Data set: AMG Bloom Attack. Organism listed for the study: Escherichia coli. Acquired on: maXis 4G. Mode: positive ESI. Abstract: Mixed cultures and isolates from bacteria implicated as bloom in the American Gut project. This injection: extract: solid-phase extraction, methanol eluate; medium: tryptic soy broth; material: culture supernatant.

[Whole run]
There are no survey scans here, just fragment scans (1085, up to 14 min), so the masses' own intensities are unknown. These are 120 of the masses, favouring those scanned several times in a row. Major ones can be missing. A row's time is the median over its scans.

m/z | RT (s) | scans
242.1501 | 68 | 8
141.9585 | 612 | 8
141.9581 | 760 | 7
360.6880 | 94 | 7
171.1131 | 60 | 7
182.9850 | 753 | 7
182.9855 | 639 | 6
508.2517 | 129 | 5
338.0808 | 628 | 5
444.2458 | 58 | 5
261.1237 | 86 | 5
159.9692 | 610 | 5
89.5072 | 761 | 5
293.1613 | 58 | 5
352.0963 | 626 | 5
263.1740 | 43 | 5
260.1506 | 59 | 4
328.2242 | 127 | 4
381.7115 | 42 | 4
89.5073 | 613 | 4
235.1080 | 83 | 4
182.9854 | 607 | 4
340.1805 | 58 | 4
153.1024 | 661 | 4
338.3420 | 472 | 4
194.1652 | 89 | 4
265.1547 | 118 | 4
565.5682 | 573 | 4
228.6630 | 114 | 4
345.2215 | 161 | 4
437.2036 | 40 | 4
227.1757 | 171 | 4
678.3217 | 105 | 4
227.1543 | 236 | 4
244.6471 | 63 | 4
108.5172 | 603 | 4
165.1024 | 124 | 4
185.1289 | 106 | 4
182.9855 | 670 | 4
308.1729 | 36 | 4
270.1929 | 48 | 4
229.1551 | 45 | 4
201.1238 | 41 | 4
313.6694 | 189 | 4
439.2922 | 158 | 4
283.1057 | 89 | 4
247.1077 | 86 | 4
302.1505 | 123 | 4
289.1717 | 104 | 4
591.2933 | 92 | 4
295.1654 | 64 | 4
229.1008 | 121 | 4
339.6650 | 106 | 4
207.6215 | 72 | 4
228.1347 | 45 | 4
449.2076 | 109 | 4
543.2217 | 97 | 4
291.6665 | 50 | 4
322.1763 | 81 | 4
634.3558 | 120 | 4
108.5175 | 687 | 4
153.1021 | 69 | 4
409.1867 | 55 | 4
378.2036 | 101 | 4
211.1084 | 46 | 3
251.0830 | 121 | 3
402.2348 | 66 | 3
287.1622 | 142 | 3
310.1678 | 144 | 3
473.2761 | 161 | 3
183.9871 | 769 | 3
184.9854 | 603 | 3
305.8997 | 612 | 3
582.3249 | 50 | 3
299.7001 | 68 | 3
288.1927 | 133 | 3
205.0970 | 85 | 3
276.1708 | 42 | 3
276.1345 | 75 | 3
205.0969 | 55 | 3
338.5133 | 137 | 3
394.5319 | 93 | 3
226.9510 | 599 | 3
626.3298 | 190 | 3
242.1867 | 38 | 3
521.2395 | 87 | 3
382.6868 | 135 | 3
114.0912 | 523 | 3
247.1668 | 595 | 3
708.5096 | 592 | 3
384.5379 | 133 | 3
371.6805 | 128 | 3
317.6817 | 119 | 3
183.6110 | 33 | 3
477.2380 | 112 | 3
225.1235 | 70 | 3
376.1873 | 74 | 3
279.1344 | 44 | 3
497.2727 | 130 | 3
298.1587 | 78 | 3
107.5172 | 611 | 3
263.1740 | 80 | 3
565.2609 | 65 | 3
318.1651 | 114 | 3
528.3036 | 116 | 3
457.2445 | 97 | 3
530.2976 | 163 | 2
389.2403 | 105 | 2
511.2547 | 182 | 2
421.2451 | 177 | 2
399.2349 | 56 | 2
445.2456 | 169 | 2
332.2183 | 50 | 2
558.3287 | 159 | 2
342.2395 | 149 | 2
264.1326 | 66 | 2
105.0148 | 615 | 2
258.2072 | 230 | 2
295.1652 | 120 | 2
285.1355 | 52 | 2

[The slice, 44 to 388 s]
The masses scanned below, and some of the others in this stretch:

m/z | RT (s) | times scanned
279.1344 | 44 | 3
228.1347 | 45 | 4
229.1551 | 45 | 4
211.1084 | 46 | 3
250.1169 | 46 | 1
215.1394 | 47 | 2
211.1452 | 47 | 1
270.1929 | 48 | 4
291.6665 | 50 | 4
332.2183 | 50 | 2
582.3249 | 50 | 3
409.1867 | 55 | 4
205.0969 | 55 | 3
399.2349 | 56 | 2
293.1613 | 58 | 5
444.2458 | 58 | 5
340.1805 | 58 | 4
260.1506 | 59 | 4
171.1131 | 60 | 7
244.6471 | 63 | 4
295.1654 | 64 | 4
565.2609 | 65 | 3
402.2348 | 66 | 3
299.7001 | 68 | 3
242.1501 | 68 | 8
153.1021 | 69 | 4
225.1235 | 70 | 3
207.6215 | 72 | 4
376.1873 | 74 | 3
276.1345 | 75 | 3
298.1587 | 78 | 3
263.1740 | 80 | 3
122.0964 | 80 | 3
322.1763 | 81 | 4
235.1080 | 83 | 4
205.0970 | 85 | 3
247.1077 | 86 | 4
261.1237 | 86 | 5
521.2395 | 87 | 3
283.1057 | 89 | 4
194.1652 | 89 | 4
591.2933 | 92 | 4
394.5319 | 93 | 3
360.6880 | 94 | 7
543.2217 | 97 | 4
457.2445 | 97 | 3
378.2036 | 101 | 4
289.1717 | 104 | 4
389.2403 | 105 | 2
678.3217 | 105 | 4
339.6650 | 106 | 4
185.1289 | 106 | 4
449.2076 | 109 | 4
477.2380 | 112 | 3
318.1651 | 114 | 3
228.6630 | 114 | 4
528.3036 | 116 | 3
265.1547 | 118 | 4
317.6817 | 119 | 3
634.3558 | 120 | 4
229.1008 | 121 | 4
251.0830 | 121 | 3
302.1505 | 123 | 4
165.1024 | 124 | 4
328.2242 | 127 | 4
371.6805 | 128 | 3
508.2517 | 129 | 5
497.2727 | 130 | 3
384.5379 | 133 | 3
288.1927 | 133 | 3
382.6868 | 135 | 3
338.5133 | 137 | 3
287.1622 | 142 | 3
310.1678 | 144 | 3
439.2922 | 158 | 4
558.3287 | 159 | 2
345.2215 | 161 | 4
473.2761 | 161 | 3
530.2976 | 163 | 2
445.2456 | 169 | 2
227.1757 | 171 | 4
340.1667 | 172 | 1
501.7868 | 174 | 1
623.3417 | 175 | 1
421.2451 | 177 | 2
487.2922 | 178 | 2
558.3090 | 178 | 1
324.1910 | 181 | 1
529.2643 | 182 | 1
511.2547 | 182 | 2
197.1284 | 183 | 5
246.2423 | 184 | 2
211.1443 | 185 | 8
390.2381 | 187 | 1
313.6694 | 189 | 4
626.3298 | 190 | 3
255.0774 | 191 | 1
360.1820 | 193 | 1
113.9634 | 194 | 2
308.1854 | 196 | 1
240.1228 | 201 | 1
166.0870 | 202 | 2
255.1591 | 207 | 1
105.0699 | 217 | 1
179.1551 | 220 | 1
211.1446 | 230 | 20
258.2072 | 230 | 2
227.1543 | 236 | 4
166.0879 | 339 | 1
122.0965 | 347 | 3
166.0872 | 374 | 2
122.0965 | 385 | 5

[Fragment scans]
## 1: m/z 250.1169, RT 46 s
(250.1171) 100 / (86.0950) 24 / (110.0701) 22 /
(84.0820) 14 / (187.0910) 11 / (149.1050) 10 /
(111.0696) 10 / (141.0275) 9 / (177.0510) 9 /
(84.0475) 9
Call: Likely formula C10H17N3O3 ([M+Na]+, ion C10H17N3NaO3+). This ion alone may not settle the call.
Peaks: 84.0820: C5H10N+ (C5H7N2NaO3 lost) | 86.0950: C5H12N+ (C5H5N2NaO3 lost) | 149.1050: C7H14N2Na+ (C3H3NO3 lost) | 177.0510: C8H10NaO3+ (C2H7N3 lost) | 250.1171: C10H17N3NaO3+ precursor

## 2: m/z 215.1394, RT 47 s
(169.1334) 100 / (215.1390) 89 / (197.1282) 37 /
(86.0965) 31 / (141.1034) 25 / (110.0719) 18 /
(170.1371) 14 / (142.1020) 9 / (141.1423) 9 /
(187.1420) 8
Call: Likely formula C10H18N2O3 ([M+H]+, ion C10H19N2O3+).
Peaks: 86.0965: C5H12N+ (C5H7NO3 lost) | 141.1034: C7H13N2O+ (C3H6O2 lost) | 169.1334: C9H17N2O+ (CH2O2 lost) | 187.1420: C9H19N2O2+ (CO lost) | 197.1282: C10H17N2O2+ (H2O lost) | 215.1390: C10H19N2O3+ precursor

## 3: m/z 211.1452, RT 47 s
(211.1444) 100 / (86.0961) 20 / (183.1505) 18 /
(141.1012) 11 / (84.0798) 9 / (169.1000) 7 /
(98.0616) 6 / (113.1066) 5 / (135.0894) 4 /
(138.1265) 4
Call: Best ion formula, uncertain: C11H19N2O2+.
Peaks: 84.0798: C5H10N+ (C6H9NO2 lost) | 86.0961: C5H12N+ (C6H7NO2 lost) | 113.1066: C6H13N2+ (C5H6O2 lost) | 138.1265: C9H16N+ (C2H3NO2 lost) | 141.1012: C7H13N2O+ (C4H6O lost) | 183.1505: C10H19N2O+ (CO lost) | 211.1444: C11H19N2O2+ precursor

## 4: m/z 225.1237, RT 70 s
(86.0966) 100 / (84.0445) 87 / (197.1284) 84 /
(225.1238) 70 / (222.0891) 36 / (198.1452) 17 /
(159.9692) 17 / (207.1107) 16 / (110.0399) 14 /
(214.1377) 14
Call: Best ion formula, uncertain: C11H17N2O3+.
Ranked candidates: Pyroglutamylleucine, CC(C)CC(NC(=O)C1CCC(=O)N1)C(=O)O as [M+H-H2O]+: 14% | CCC(C)N1CC(=O)N2CC(=O)CC2C1=O as [M+H]+: 5% | not listed: 81%
Peaks: 84.0445: C4H6NO+ (C7H11NO2 lost) | 86.0966: C5H12N+ (C6H5NO3 lost) | 197.1284: C10H17N2O2+ (CO lost) | 207.1107: C11H15N2O2+ (H2O lost) | 225.1238: C11H17N2O3+ precursor

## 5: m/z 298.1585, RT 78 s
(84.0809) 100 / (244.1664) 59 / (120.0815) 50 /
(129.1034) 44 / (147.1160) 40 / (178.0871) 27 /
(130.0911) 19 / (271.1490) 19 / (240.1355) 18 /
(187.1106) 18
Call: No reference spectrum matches. Formula: undetermined. Neutral losses: HCN to 271.1490. By mass alone: 129.1034 C6H13N2O+, 84.0809 C5H10N+.

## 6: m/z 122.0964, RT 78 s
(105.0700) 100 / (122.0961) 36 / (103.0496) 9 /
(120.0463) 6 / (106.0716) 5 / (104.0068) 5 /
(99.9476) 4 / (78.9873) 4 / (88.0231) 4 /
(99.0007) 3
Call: Ion formula C8H12N+; adduct and structure open. This scan alone may not settle the call.
Peaks: 105.0700: C8H9+ (NH3 lost) | 122.0961: C8H12N+ precursor

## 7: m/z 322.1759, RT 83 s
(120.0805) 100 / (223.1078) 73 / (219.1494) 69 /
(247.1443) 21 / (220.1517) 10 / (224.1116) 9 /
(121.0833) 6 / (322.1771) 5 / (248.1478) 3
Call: Likely Val-Phe-Gly, CC(C)C(N)C(=O)NC(Cc1ccccc1)C(=O)NCC(=O)O or a close isomer (C16H23N3O4, [M+H]+).
Peaks: 120.0805: C8H10N+ | 219.1494: C13H19N2O+ (C3H5NO3 lost) | 223.1078: C11H15N2O3+ (C5H9NO lost) | 247.1443: C14H19N2O2+ (C2H5NO2 lost) | 322.1771: C16H24N3O4+ precursor

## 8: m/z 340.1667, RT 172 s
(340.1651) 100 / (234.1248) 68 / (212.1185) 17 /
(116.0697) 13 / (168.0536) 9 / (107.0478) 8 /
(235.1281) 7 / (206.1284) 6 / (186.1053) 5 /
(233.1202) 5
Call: Best ion formula, uncertain: C19H22N3O3+.
Peaks: 107.0478: C7H7O+ | 116.0697: C5H10NO2+ | 168.0536: C10H6N3+ (C9H16O3 lost) | 206.1284: C11H16N3O+ (C8H6O2 lost) | 212.1185: C13H14N3+ (C6H8O3 lost) | 340.1651: C19H22N3O3+ precursor

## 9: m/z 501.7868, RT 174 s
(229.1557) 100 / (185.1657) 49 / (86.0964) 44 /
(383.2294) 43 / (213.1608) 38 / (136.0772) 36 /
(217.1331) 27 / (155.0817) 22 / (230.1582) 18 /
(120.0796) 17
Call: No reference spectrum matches. Formula: undetermined. By mass alone: 86.0964 C5H12N+.

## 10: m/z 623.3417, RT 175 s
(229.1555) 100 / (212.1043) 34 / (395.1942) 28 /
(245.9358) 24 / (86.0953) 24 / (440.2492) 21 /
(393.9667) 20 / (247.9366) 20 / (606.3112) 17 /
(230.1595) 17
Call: Likely formula C29H46N6O9 ([M+H]+, ion C29H47N6O9+).
Peaks: 86.0953: C5H12N+ | 229.1555: C11H21N2O3+ | 395.1942: C18H27N4O6+ | 606.3112: C29H44N5O9+ (NH3 lost)

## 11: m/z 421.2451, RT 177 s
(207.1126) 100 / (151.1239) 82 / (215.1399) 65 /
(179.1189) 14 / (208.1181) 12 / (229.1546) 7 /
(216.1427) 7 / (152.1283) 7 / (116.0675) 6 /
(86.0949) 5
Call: Likely formula C21H32N4O5 ([M+H]+, ion C21H33N4O5+).
Peaks: 86.0949: C5H12N+ | 151.1239: C9H15N2+ | 179.1189: C10H15N2O+ | 207.1126: C11H15N2O2+ | 215.1399: C10H19N2O3+ | 229.1546: C11H21N2O3+ (C10H12N2O2 lost)

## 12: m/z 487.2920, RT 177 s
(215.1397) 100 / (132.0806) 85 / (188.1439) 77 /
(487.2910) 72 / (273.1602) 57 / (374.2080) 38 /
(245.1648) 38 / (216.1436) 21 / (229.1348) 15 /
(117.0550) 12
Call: Likely formula C26H38N4O5 ([M+H]+, ion C26H39N4O5+).
Peaks: 117.0550: C5H9O3+ | 132.0806: C9H10N+ | 188.1439: C13H18N+ | 215.1397: C10H19N2O3+ | 229.1348: C14H17N2O+ | 245.1648: C15H21N2O+ | 273.1602: C16H21N2O2+ | 487.2910: C26H39N4O5+ precursor

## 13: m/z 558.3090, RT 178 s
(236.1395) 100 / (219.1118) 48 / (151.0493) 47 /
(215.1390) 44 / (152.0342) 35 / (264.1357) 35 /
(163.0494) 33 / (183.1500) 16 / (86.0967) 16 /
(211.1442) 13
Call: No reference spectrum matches. Formula: undetermined. By mass alone: 86.0967 C5H12N+.

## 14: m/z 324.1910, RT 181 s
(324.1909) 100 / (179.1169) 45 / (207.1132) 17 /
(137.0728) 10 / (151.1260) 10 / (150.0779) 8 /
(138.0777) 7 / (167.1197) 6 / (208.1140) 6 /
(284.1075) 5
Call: Likely formula C16H25N3O4 ([M+H]+, ion C16H26N3O4+). This scan alone may not settle the call.
Peaks: 179.1169: C10H15N2O+ (C6H11NO3 lost) | 207.1132: C11H15N2O2+ (C5H11NO2 lost) | 324.1909: C16H26N3O4+ precursor

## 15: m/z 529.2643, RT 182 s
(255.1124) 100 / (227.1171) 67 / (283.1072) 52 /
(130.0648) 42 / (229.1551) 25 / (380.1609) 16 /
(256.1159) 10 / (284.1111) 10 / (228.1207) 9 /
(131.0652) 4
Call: Best ion formula, uncertain: C27H37N4O7+. This ion alone may not settle the call.
Peaks: 130.0648: C9H8N+ | 227.1171: C14H15N2O+ | 229.1551: C11H21N2O3+ | 255.1124: C15H15N2O2+ | 283.1072: C16H15N2O3+

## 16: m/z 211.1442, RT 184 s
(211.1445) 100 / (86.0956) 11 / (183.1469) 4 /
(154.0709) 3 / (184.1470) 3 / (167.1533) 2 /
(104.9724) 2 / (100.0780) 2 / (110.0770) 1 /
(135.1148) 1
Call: [M+H]+ of C11H18N2O2; a weak lead is Cyclo(proline-leucine), CC(C)CC1NC(=O)C2CCCN2C1=O or something close to it.
Ranked candidates for C11H18N2O2 [M+H]+: Cyclo(proline-leucine), CC(C)CC1NC(=O)C2CCCN2C1=O: 34% | CCCCC1NC(=O)C2CCCN2C1=O: 8% | not listed: 58%
Peaks: 86.0956: C5H12N+ (C6H7NO2 lost) | 167.1533: C10H19N2+ (CO2 lost) | 183.1469: C10H19N2O+ (CO lost) | 211.1445: C11H19N2O2+ precursor

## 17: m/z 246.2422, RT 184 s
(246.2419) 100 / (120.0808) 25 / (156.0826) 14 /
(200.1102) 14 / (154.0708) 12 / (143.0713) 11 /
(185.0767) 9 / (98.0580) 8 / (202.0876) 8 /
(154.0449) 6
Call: Ion formula C14H32NO2+; adduct and structure open. This scan alone may not settle the call.

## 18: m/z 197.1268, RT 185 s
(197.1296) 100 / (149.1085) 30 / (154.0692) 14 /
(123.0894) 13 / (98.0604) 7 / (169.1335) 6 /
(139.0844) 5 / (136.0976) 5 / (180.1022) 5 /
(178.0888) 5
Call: Likely formula C10H16N2O2 ([M+H]+, ion C10H17N2O2+). This scan alone may not settle the call.
Peaks: 98.0604: C5H8NO+ (C5H9NO lost) | 149.1085: C9H13N2+ (CH4O2 lost) | 169.1335: C9H17N2O+ (CO lost) | 180.1022: C10H14NO2+ (NH3 lost) | 197.1296: C10H17N2O2+ precursor

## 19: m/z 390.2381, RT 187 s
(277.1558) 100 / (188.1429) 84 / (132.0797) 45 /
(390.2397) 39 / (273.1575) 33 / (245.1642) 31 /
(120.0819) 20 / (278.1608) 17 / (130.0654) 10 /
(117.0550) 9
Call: Best ion formula, uncertain: C21H32N3O4+.
Peaks: 117.0550: C5H9O3+ | 120.0819: C8H10N+ | 130.0654: C9H8N+ | 132.0797: C9H10N+ | 188.1429: C13H18N+ | 245.1642: C15H21N2O+ (C6H11NO3 lost) | 273.1575: C16H21N2O2+ (C5H11NO2 lost) | 390.2397: C21H32N3O4+ precursor

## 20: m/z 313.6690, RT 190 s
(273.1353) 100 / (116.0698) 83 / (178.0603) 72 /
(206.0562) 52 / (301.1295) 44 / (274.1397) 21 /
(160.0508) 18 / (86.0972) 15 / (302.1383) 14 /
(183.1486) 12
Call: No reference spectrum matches. Formula: undetermined. By mass alone: 86.0972 C5H12N+.

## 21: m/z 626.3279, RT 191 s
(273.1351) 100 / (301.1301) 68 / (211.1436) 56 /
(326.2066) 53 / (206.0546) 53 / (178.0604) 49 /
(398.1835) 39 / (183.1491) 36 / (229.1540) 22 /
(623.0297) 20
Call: Likely formula C31H43N7O7 ([M+H]+, ion C31H44N7O7+).
Peaks: 178.0604: C8H8N3O2+ | 183.1491: C10H19N2O+ | 206.0546: C9H8N3O3+ | 211.1436: C11H19N2O2+ | 229.1540: C11H21N2O3+ | 398.1835: C20H24N5O4+

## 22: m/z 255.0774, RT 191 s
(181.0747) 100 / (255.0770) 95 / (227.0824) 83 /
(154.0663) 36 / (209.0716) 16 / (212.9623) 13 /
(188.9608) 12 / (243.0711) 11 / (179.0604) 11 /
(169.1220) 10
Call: Likely formula C14H10N2O3 ([M+H]+, ion C14H11N2O3+).
Ranked candidates for C14H10N2O3 [M+H]+: 7-amino-4-oxo-1H-benzo[h]quinoline-2-carboxylic acid, Nc1cccc2c1ccc1c(=O)cc(C(=O)O)[nH]c12: 9% | Cc1ccc2ccc3c(=O)cc(C(=O)O)[nH]c3c2n1 (in silico): 7% | Cc1cc(=O)c2ccc3ccc(C(=O)O)nc3c2[nH]1 (in silico): 3% | not listed: 81%
Peaks: 154.0663: C11H8N+ (C3H3NO3 lost) | 179.0604: C12H7N2+ (C2H4O3 lost) | 181.0747: C12H9N2+ (C2H2O3 lost) | 209.0716: C13H9N2O+ (CH2O2 lost) | 227.0824: C13H11N2O2+ (CO lost) | 255.0770: C14H11N2O3+ precursor

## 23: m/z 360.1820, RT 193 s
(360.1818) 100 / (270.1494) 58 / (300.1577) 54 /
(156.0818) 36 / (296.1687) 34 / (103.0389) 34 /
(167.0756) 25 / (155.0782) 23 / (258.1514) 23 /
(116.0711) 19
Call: Best ion formula, uncertain: C20H26NO5+.
Peaks: 103.0389: C4H7O3+ | 116.0711: C5H10NO2+ | 156.0818: C11H10N+ | 270.1494: C17H20NO2+ (C3H6O3 lost) | 300.1577: C18H22NO3+ (C2H4O2 lost) | 360.1818: C20H26NO5+ precursor

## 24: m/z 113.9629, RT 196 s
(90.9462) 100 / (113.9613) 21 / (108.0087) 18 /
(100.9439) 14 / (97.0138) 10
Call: Reads as inorganic or metal-containing ion. This scan alone may not settle the call.

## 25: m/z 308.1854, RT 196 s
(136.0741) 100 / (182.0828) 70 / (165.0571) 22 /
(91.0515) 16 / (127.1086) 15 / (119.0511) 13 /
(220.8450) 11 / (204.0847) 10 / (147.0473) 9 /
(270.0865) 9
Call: Ion formula C17H26NO4+; adduct and structure open. This scan alone may not settle the call.

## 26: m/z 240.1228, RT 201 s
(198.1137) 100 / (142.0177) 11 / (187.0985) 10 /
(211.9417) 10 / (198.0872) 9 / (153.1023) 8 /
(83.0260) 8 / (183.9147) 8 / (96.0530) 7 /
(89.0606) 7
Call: Likely formula C12H17NO4 ([M+H]+, ion C12H18NO4+). This scan alone may not settle the call.
Peaks: 89.0606: C4H9O2+ (C8H9NO2 lost) | 198.1137: C10H16NO3+ (C2H2O lost)

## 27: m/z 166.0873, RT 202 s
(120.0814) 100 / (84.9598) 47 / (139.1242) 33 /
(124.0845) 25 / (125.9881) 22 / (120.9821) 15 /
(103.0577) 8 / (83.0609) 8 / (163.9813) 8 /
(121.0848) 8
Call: Ion formula C9H12NO2+; adduct and structure open.

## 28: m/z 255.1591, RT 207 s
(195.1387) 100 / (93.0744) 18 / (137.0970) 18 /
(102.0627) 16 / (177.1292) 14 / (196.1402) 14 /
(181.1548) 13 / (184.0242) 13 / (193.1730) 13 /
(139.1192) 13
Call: Best ion formula, uncertain: C14H23O4+.

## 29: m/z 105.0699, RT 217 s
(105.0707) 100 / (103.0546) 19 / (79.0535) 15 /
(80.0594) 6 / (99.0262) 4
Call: Ion formula C8H9+; adduct and structure open.

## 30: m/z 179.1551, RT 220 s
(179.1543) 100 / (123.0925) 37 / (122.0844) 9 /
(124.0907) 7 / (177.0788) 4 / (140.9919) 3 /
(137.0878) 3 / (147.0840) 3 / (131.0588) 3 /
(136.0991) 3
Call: Likely formula C11H18N2 ([M+H]+, ion C11H19N2+).
Ranked candidates for C11H18N2 [M+H]+: Cc1cnc(C)c(CCC(C)C)n1: 17% | 5-Isopentyl-2,3-dimethylpyrazine, Cc1ncc(CCC(C)C)nc1C: 7% | CC(C)Cc1cnc(C(C)C)cn1: 4% | 3,5-dimethyl-2-pentylpyrazine, CCCCCc1ncc(C)nc1C: 3% | not listed: 69%
Peaks: 123.0925: C7H11N2+ (C4H8 lost) | 179.1543: C11H19N2+ precursor

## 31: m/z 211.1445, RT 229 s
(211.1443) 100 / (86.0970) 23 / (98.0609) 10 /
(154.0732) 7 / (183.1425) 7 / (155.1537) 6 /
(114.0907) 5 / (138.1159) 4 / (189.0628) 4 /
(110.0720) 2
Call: Likely formula C11H18N2O2 ([M+H]+, ion C11H19N2O2+).
Peaks: 86.0970: C5H12N+ (C6H7NO2 lost) | 98.0609: C5H8NO+ (C6H11NO lost) | 114.0907: C6H12NO+ (C5H7NO lost) | 155.1537: C9H19N2+ (C2O2 lost) | 211.1443: C11H19N2O2+ precursor

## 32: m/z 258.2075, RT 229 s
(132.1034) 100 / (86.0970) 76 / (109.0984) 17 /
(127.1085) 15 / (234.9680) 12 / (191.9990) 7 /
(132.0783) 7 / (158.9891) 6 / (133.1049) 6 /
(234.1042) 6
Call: Ion formula C14H28NO3+; adduct and structure open. This scan alone may not settle the call.

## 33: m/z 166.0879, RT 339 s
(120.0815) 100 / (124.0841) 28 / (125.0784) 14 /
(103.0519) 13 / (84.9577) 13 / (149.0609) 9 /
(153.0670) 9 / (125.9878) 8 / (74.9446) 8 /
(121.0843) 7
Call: Likely formula C9H11NO2 ([M+H]+, ion C9H12NO2+).
Ranked candidates: Phenylalanine, NC(Cc1ccccc1)C(=O)O as [M+H]+: 16% | Cinnamic acid, O=C(O)C=Cc1ccccc1 as [M+NH4]+: 4% | not listed: 80%
Peaks: 120.0815: C8H10N+ (CH2O2 lost) | 149.0609: C9H9O2+ (NH3 lost)

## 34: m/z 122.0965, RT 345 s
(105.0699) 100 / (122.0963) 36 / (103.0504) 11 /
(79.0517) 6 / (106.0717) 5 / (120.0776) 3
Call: Ion formula C8H12N+; adduct and structure open.
Peaks: 105.0699: C8H9+ (NH3 lost) | 122.0963: C8H12N+ precursor

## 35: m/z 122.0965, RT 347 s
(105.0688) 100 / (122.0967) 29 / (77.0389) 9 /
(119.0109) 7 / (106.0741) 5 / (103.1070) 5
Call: Ion formula C8H12N+; adduct and structure open.
Peaks: 77.0389: C6H5+ (C2H7N lost) | 105.0688: C8H9+ (NH3 lost) | 122.0967: C8H12N+ precursor

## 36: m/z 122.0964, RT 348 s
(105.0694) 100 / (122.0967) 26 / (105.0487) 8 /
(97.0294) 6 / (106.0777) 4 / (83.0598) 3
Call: Ion formula C8H12N+; adduct and structure open.
Peaks: 105.0694: C8H9+ (NH3 lost) | 122.0967: C8H12N+ precursor

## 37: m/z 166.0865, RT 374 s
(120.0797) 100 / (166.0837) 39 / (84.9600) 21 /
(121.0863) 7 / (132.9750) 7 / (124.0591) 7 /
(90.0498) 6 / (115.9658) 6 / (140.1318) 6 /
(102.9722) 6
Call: Likely formula C9H11NO2 ([M+H]+, ion C9H12NO2+).
Ranked candidates: Phenylalanine, NC(Cc1ccccc1)C(=O)O as [M+H]+: 21% | Cinnamic acid, O=C(O)C=Cc1ccccc1 as [M+NH4]+: 5% | not listed: 74%
Peaks: 120.0797: C8H10N+ (CH2O2 lost)

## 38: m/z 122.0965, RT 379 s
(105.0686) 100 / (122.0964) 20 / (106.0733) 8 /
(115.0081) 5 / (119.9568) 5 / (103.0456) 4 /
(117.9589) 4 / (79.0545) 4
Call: Ion formula C8H12N+; adduct and structure open.
Peaks: 79.0545: C6H7+ (C2H5N lost) | 105.0686: C8H9+ (NH3 lost) | 122.0964: C8H12N+ precursor

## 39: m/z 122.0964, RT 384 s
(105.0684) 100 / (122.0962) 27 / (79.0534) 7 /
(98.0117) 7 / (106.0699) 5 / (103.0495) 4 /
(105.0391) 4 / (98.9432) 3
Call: Ion formula C8H12N+; adduct and structure open.
Peaks: 79.0534: C6H7+ (C2H5N lost) | 105.0684: C8H9+ (NH3 lost) | 122.0962: C8H12N+ precursor

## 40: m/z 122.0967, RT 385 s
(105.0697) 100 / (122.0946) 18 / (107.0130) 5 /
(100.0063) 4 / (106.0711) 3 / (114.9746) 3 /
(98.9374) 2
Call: Ion formula C8H12N+; adduct and structure open.
Peaks: 105.0697: C8H9+ (NH3 lost) | 122.0946: C8H12N+ precursor

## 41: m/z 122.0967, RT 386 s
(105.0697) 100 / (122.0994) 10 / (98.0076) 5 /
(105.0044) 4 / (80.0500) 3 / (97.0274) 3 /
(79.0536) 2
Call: Ion formula C8H12N+; adduct and structure open.
Peaks: 105.0697: C8H9+ (NH3 lost)

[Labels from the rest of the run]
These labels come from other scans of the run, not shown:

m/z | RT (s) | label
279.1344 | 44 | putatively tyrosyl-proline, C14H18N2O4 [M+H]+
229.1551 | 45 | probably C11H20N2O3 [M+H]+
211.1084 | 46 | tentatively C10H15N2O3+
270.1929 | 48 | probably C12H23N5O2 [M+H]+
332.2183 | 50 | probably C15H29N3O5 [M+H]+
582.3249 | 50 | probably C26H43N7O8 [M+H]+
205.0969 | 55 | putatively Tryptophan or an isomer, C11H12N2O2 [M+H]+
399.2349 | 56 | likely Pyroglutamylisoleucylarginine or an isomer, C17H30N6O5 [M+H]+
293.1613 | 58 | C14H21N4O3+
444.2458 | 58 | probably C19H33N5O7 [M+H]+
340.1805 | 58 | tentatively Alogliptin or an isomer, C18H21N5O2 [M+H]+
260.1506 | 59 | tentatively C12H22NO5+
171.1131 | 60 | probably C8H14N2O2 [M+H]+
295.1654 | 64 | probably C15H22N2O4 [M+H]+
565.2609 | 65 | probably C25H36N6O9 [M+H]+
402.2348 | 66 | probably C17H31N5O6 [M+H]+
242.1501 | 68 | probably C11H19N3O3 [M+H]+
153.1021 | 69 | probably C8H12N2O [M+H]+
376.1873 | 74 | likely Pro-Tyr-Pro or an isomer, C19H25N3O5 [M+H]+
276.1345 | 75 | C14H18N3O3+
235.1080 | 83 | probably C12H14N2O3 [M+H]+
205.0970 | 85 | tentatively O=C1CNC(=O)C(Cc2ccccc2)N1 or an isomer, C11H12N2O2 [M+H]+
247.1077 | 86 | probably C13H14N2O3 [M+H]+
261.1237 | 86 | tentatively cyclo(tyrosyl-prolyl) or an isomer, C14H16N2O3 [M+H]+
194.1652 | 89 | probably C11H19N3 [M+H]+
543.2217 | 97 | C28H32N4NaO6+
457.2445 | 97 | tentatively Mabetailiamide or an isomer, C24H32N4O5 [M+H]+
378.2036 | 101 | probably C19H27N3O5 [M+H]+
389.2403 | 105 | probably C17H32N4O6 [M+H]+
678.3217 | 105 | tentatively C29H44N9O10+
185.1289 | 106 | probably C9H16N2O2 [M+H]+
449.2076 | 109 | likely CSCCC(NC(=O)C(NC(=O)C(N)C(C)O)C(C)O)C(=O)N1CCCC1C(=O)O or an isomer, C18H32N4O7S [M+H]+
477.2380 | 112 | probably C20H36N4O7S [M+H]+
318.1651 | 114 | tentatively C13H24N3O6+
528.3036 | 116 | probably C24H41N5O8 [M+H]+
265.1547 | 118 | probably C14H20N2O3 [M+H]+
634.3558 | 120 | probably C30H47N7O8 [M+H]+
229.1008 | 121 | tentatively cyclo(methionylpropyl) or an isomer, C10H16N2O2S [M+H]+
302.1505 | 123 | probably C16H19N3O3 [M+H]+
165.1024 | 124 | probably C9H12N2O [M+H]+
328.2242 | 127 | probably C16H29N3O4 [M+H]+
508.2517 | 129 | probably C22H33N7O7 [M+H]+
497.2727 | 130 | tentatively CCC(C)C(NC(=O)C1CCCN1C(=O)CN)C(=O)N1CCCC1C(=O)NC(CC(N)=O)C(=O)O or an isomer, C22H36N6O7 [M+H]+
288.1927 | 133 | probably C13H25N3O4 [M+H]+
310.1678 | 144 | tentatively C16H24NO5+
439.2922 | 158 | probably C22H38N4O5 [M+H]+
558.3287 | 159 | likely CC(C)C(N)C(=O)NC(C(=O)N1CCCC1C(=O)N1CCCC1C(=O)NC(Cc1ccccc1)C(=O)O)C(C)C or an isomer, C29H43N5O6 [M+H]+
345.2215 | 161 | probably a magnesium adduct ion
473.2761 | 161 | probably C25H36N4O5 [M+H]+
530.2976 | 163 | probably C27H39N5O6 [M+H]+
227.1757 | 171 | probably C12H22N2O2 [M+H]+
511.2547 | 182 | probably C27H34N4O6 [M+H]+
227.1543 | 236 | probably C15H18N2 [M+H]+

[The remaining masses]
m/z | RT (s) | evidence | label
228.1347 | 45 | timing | probably [M+H]+ of the molecule that gives 250.1169 (C10H17N3O3)
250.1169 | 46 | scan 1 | probably C10H17N3O3 [M+Na]+
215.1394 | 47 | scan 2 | probably C10H18N2O3 [M+H]+
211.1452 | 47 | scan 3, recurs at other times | tentatively C11H19N2O2+ (perhaps background, or a peak's tail)
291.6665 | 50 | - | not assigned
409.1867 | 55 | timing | probably [2M+H]+ of the molecule that gives 205.0969 (putatively Tryptophan or an isomer)
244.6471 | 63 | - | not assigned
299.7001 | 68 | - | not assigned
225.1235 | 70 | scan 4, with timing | probably [M+H-NH3]+ of the molecule that gives 242.1501 (C11H19N3O3)
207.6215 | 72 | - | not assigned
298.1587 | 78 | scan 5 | not assigned
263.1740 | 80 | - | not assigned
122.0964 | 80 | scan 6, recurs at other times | probably C8H12N+ (perhaps background, or a peak's tail)
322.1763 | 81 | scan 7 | likely Val-Phe-Gly or an isomer, C16H23N3O4 [M+H]+
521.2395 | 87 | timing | probably [2M+H]+ of the molecule that gives 261.1237 (tentatively cyclo(tyrosyl-prolyl) or an isomer)
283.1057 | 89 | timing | probably [M+Na]+ of the molecule that gives 261.1237 (tentatively cyclo(tyrosyl-prolyl) or an isomer)
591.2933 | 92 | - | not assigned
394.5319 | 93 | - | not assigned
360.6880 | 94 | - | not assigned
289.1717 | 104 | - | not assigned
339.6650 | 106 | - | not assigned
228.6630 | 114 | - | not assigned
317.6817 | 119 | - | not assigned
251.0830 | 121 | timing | probably [M+Na]+ of the molecule that gives 229.1008 (tentatively cyclo(methionylpropyl) or an isomer)
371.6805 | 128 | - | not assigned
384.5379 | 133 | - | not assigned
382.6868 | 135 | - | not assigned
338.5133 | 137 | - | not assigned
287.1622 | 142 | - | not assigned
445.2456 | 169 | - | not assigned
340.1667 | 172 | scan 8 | tentatively C19H22N3O3+
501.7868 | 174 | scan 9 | not assigned
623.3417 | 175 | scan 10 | probably C29H46N6O9 [M+H]+
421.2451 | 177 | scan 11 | probably C21H32N4O5 [M+H]+
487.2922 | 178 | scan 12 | probably C26H38N4O5 [M+H]+
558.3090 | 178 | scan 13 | not assigned
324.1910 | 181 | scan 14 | probably C16H25N3O4 [M+H]+
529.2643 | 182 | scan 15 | tentatively C27H37N4O7+
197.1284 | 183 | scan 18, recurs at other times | probably C10H16N2O2 [M+H]+ (perhaps background, or a peak's tail)
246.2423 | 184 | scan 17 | probably C14H32NO2+
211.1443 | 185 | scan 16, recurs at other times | tentatively Cyclo(proline-leucine) or an isomer, C11H18N2O2 [M+H]+ (perhaps background, or a peak's tail)
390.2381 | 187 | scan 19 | tentatively C21H32N3O4+
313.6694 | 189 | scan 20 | not assigned
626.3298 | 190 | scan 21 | probably C31H43N7O7 [M+H]+
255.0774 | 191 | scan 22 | probably C14H10N2O3 [M+H]+
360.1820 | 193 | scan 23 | tentatively C20H26NO5+
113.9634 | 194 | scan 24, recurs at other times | probably an inorganic or metal-containing ion (perhaps background, or a peak's tail)
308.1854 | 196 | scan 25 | probably C17H26NO4+
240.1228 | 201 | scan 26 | probably C12H17NO4 [M+H]+
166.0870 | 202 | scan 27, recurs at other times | probably C9H12NO2+ (perhaps background, or a peak's tail)
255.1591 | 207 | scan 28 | tentatively C14H23O4+
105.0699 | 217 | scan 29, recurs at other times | probably C8H9+ (perhaps background, or a peak's tail)
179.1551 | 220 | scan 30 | probably C11H18N2 [M+H]+
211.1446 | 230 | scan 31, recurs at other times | probably C11H18N2O2 [M+H]+ (perhaps background, or a peak's tail)
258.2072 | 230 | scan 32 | probably C14H28NO3+
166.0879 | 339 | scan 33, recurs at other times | probably C9H11NO2 [M+H]+ (perhaps background, or a peak's tail)
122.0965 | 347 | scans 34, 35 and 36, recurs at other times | C8H12N+ (perhaps background, or a peak's tail)
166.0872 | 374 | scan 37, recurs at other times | probably C9H11NO2 [M+H]+ (perhaps background, or a peak's tail)
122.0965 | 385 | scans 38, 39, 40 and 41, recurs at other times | C8H12N+ (perhaps background, or a peak's tail)

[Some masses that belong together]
- At 46 s, 2 masses probably come from one molecule, C10H17N3O3: 250.1169 [M+Na]+ and 228.1347 [M+H]+.
- At 55 s, 2 masses probably come from one molecule, putatively Tryptophan or an isomer (C11H12N2O2): 205.0969 [M+H]+ and 409.1867 [2M+H]+.
- At 68 s, 2 masses probably come from one molecule, C11H19N3O3: 242.1501 [M+H]+ and 225.1235 [M+H-NH3]+.
- At 86 s, 3 masses probably come from one molecule, tentatively cyclo(tyrosyl-prolyl) or an isomer (C14H16N2O3): 261.1237 [M+H]+, 283.1057 [M+Na]+ and 521.2395 [2M+H]+.
- At 121 s, 2 masses probably come from one molecule, tentatively cyclo(methionylpropyl) or an isomer (C10H16N2O2S): 229.1008 [M+H]+ and 251.0830 [M+Na]+.